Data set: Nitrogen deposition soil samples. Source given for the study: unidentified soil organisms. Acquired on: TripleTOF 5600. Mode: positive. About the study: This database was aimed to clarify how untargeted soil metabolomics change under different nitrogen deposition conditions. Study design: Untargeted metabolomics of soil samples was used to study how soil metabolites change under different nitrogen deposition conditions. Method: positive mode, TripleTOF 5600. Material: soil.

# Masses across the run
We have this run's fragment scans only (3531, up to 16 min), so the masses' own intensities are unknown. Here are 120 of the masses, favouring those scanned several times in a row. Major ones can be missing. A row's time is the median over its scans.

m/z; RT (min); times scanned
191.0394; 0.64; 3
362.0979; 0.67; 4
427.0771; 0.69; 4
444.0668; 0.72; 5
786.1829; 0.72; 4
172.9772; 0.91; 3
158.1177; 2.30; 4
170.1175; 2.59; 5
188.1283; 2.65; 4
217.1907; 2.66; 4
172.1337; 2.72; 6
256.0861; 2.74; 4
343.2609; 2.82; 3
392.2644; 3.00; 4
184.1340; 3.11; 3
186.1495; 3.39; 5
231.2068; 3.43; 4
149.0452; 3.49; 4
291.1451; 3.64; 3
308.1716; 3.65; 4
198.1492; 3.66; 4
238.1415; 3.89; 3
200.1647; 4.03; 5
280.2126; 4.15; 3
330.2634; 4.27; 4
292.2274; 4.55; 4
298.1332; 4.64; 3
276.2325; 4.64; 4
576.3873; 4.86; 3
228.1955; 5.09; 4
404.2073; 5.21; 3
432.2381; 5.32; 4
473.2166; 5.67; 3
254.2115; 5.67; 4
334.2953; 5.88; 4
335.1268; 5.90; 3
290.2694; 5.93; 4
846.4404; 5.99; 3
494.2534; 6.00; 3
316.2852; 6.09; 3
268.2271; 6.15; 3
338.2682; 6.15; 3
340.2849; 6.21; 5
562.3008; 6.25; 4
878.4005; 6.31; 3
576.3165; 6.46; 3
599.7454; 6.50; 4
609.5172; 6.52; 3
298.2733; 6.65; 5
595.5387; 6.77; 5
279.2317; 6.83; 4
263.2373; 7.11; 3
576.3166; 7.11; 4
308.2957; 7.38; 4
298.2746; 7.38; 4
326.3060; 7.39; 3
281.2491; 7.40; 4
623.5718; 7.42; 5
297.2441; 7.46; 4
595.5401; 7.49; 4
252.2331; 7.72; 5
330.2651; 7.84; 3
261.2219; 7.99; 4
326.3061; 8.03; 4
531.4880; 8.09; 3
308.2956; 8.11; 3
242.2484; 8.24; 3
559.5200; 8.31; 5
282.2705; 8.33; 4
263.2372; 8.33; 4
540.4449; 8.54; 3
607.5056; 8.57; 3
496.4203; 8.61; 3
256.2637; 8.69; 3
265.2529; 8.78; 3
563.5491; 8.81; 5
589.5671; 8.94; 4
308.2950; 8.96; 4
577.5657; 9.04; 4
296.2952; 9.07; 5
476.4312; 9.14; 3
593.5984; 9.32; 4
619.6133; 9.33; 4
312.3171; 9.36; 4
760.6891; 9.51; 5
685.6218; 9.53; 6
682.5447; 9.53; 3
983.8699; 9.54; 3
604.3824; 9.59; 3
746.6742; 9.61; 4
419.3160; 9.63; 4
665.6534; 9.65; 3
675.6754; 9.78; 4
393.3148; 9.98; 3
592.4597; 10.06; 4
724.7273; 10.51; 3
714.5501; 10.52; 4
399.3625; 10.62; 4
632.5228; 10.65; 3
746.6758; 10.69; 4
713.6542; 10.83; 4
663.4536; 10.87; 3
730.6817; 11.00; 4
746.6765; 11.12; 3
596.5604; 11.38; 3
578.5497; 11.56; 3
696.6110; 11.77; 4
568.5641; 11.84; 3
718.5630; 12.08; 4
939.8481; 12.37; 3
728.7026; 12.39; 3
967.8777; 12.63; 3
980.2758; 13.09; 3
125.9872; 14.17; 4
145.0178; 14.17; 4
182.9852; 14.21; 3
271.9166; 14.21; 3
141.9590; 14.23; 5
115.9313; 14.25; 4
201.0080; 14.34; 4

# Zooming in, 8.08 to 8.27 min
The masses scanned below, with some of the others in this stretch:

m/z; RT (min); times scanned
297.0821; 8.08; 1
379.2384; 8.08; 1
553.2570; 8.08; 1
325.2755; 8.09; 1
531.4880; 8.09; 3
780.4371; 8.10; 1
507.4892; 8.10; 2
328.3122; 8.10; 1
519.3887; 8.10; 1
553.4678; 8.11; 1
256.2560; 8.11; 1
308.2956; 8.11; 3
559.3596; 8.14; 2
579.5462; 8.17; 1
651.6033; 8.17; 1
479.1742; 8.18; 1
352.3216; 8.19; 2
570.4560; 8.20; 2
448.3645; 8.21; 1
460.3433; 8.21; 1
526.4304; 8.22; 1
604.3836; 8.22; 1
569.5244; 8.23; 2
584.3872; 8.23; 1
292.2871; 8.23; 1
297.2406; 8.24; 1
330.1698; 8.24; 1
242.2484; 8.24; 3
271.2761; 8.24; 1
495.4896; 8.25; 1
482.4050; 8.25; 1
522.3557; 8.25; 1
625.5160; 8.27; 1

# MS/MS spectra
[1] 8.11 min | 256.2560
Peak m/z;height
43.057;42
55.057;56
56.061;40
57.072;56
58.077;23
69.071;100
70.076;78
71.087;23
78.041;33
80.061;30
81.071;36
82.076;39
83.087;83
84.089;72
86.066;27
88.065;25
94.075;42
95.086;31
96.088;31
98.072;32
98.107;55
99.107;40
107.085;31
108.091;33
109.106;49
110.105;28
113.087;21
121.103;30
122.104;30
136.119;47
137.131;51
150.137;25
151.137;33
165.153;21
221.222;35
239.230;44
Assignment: Losses from the precursor: NH3 to 239.230.

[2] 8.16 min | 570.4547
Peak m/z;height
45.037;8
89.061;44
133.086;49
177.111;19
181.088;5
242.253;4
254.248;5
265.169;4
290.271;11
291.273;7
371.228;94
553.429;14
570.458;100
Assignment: Likely formula C29H60O9 ([M+NH4]+, ion C29H64NO9+). (p = 0.86).
Peak assignments:
570.458 precursor
553.429 C29H61O9+ (loss of NH3)
371.228 C16H35O9+
290.271 C16H36NO3+
254.248 C16H32NO+
133.086 C6H13O3+
89.061 C4H9O2+
Structure candidates for C29H60O9 [M+NH4]+, most likely first:
CCCCCCCCCCCC(C)OCCOCCOCCOCCOCCOCCOCCOCCO: 42%
CCCCCCCCCCCCCOCCOCCOCCOCCOCCOCCOCCOCCO: 4%
CCCCCCCCCCC(CC)OCCOCCOCCOCCOCCOCCOCCOCCO (in silico): 3%
something else: 51%

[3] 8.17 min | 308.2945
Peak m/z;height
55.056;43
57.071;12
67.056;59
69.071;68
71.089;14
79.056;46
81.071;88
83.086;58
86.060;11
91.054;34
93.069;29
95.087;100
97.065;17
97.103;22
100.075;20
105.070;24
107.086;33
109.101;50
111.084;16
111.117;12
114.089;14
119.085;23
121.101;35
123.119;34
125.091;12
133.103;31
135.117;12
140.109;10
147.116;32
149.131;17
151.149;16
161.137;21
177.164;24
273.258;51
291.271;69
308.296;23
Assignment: The ion is C20H38NO+. (p = 1.00).
Peak assignments:
308.296 precursor
291.271 C20H35O+ (loss of NH3)
273.258 C20H33+ (loss of H2O + NH3)
177.164 C13H21+
151.149 C11H19+
147.116 C11H15+
135.117 C10H15+
133.103 C10H13+
121.101 C9H13+
119.085 C9H11+
111.117 C8H15+
109.101 C8H13+
107.086 C8H11+
105.070 C8H9+
100.075 C5H10NO+
97.103 C7H13+
97.065 C6H9O+
93.069 C7H9+
91.054 C7H7+
86.060 C4H8NO+
83.086 C6H11+
81.071 C6H9+
79.056 C6H7+
57.071 C4H9+

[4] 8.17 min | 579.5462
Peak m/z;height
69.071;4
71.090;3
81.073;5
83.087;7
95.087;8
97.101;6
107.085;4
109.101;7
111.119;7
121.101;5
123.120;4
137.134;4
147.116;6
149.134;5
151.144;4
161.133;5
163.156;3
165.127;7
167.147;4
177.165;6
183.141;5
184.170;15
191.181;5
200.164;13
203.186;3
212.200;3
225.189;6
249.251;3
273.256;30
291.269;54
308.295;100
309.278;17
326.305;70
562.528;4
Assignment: Ranked ion formulas (unconfirmed): C36H71N2O3+ 0.35. By mass alone: 161.133 C12H17+, 149.134 C11H17+, 109.101 C8H13+, 97.101 C7H13+, 95.087 C7H11+, 83.087 C6H11+.

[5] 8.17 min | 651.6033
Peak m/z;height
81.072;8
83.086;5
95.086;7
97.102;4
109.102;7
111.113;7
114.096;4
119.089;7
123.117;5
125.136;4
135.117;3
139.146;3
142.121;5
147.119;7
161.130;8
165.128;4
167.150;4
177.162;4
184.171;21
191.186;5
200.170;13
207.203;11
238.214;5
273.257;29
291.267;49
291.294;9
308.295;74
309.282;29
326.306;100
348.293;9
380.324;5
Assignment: Best ion formula, uncertain: C40H79N2O4+. (p = 0.84).
Peak assignments:
348.293 C22H38NO2+
326.306 C20H40NO2+
309.282 C20H37O2+
308.295 C20H38NO+
273.257 C20H33+
184.171 C11H22NO+
161.130 C7H17N2O2+
123.117 C9H15+
109.102 C8H13+
95.086 C7H11+
83.086 C6H11+

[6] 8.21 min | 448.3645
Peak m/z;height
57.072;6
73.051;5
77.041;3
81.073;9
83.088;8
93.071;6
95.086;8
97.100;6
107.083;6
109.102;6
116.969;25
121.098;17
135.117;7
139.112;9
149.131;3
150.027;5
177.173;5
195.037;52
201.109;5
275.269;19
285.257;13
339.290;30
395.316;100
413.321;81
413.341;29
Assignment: Best ion formula, uncertain: C24H50NO6+. A better scan would help confirm this.

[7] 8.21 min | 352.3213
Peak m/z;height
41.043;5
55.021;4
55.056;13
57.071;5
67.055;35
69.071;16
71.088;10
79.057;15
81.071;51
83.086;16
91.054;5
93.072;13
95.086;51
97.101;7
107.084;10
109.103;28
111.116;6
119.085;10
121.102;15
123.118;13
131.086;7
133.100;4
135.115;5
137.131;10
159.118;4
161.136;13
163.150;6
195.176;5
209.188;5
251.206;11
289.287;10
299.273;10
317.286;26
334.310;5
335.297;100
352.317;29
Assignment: The ion is C22H42NO2+. (p = 1.00).
Peak assignments:
335.297 C22H39O2+ (loss of NH3)
334.310 C22H40NO+ (loss of H2O)
317.286 C22H37O+ (loss of H2O + NH3)
299.273 C22H35+ (loss of 2 H2O + NH3)
195.176 C13H23O+
159.118 C12H15+
131.086 C10H11+
123.118 C9H15+
121.102 C9H13+
119.085 C9H11+
111.116 C8H15+
97.101 C7H13+
95.086 C7H11+
91.054 C7H7+
83.086 C6H11+
81.071 C6H9+
69.071 C5H9+
67.055 C5H7+
57.071 C4H9+

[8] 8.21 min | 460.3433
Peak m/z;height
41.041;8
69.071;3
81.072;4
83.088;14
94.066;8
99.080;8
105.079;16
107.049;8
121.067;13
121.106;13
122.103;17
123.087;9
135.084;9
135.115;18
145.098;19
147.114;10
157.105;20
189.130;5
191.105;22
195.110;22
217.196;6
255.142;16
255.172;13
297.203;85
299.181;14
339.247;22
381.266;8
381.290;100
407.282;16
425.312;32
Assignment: Best ion formula, uncertain: C28H46NO4+. A better scan would help confirm this. Some main peaks are unassigned, so the spectrum may be mixed.

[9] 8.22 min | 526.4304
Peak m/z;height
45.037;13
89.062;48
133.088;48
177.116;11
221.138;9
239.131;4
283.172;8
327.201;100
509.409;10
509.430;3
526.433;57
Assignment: Likely formula C27H56O8 ([M+NH4]+, ion C27H60NO8+). (p = 0.90). Class: Organooxygen compounds.
Peak assignments:
526.433 precursor
509.409 C27H57O8+ (loss of NH3)
327.201 C14H31O8+
177.116 C11H15NO+•

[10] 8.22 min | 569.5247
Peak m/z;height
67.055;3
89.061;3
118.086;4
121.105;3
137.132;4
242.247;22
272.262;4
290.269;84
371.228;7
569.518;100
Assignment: Ranked ion formulas (unconfirmed): C34H69N2O4+ 0.83. Assuming C34H69N2O4+: fragment formulas: 290.269 C16H36NO3+, 242.247 C15H32NO+, 137.132 C10H17+, 118.086 C5H12NO2+.

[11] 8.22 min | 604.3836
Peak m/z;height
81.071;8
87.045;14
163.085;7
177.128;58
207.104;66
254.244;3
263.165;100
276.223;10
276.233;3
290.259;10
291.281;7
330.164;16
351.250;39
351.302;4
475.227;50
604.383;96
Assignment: The ion is C34H54NO8+. (p = 0.95). Class: Benzene and substituted derivatives.
Peak assignments:
604.383 precursor
330.164 C23H22O2+•
263.165 C16H23O3+
207.104 C15H13N+•
177.128 C12H17O+
87.045 C4H7O2+

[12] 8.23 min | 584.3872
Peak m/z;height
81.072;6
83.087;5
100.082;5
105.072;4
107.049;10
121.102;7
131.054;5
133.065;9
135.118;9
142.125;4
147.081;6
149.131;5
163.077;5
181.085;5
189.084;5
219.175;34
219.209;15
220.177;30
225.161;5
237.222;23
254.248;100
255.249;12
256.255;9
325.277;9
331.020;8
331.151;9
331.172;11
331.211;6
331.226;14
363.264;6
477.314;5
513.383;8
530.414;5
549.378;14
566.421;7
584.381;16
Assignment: By mass alone: 135.118 C10H15+, 121.102 C9H13+, 83.087 C6H11+.

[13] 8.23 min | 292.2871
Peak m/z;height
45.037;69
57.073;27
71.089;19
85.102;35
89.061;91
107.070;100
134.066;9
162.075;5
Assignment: Likely formula C16H34O3 ([M+NH4]+, ion C16H38NO3+). (p = 0.99). Class: Organooxygen compounds.
Peak assignments:
107.070 C4H11O3+
85.102 C6H13+
Structure candidates for C16H34O3 [M+NH4]+, most likely first:
2-(2-dodecoxyethoxy)ethanol, CCCCCCCCCCCCOCCOCCO: 41%
something else: 59%

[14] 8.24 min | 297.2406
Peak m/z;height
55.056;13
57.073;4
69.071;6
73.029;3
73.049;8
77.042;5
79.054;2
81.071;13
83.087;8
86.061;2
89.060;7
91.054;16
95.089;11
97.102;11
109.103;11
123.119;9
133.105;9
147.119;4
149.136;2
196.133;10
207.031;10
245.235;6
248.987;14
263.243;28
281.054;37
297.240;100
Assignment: Comes out with scan 13, and the two masses fit one molecule, C16H34O3, as [M+NH4]+ there and [M+Na]+ here. The ion is then C16H34NaO3+.

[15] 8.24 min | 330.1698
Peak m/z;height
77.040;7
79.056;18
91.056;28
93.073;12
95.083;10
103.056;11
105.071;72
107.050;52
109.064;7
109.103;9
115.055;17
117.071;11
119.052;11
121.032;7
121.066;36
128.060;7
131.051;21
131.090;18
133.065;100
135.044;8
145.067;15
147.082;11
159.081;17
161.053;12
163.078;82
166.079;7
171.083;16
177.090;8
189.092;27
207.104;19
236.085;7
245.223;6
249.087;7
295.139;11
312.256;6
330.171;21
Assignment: [M+NH4]+ of C19H20O4; probably c1cc(OCC2CO2)ccc1Cc1ccc(OCC2CO2)cc1 or a near isomer. A better scan would help confirm this. (p = 0.70).
Peak assignments:
330.171 precursor
207.104 C15H13N+•
189.092 C12H13O2+
177.090 C11H13O2+
159.081 C11H11O+
147.082 C10H11O+
135.044 C8H7O2+
133.065 C9H9O+
117.071 C9H9+
115.055 C9H7+
109.064 C7H9O+
107.050 C7H7O+
105.071 C8H9+
77.040 C6H5+
Structure candidates for C19H20O4 [M+NH4]+, most likely first:
c1cc(OCC2CO2)ccc1Cc1ccc(OCC2CO2)cc1: 35%
c1ccc(OCC2CO2)c(Cc2ccccc2OCC2CO2)c1: 3%
something else: 62%

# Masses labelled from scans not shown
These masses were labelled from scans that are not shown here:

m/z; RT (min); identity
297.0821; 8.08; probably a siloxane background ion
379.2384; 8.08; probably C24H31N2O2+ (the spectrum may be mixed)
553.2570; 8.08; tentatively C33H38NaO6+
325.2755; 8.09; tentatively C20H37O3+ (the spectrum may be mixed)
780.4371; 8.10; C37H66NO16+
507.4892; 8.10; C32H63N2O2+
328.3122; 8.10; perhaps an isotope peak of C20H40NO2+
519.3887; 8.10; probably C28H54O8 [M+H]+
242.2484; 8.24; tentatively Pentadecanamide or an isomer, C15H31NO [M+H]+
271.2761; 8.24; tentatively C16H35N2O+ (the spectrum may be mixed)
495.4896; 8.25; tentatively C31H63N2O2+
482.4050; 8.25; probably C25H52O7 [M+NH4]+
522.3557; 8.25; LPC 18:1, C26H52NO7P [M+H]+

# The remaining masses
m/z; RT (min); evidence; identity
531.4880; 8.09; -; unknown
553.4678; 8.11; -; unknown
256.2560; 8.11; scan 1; unknown
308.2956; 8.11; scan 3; C20H38NO+
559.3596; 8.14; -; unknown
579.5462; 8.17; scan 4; unknown
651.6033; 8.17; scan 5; tentatively C40H79N2O4+
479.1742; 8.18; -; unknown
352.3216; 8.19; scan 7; C22H42NO2+
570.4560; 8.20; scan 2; probably C29H60O9 [M+NH4]+
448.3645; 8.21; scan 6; tentatively C24H50NO6+
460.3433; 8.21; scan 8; tentatively C28H46NO4+ (the spectrum may be mixed)
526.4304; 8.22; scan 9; probably C27H56O8 [M+NH4]+
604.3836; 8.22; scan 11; C34H54NO8+
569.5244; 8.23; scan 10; unknown
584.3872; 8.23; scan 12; unknown
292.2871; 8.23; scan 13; probably C16H34O3 [M+NH4]+
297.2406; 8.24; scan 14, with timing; probably [M+Na]+ of the molecule that gives 292.2871 (C16H34O3)
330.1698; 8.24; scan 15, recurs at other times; likely c1cc(OCC2CO2)ccc1Cc1ccc(OCC2CO2)cc1 or an isomer, C19H20O4 [M+NH4]+, usually a lab contaminant (perhaps background, or a peak's tail)
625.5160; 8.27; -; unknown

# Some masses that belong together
- At 8.23 min, 2 masses probably come from one molecule, C16H34O3: 292.2871 [M+NH4]+ and 297.2406 [M+Na]+.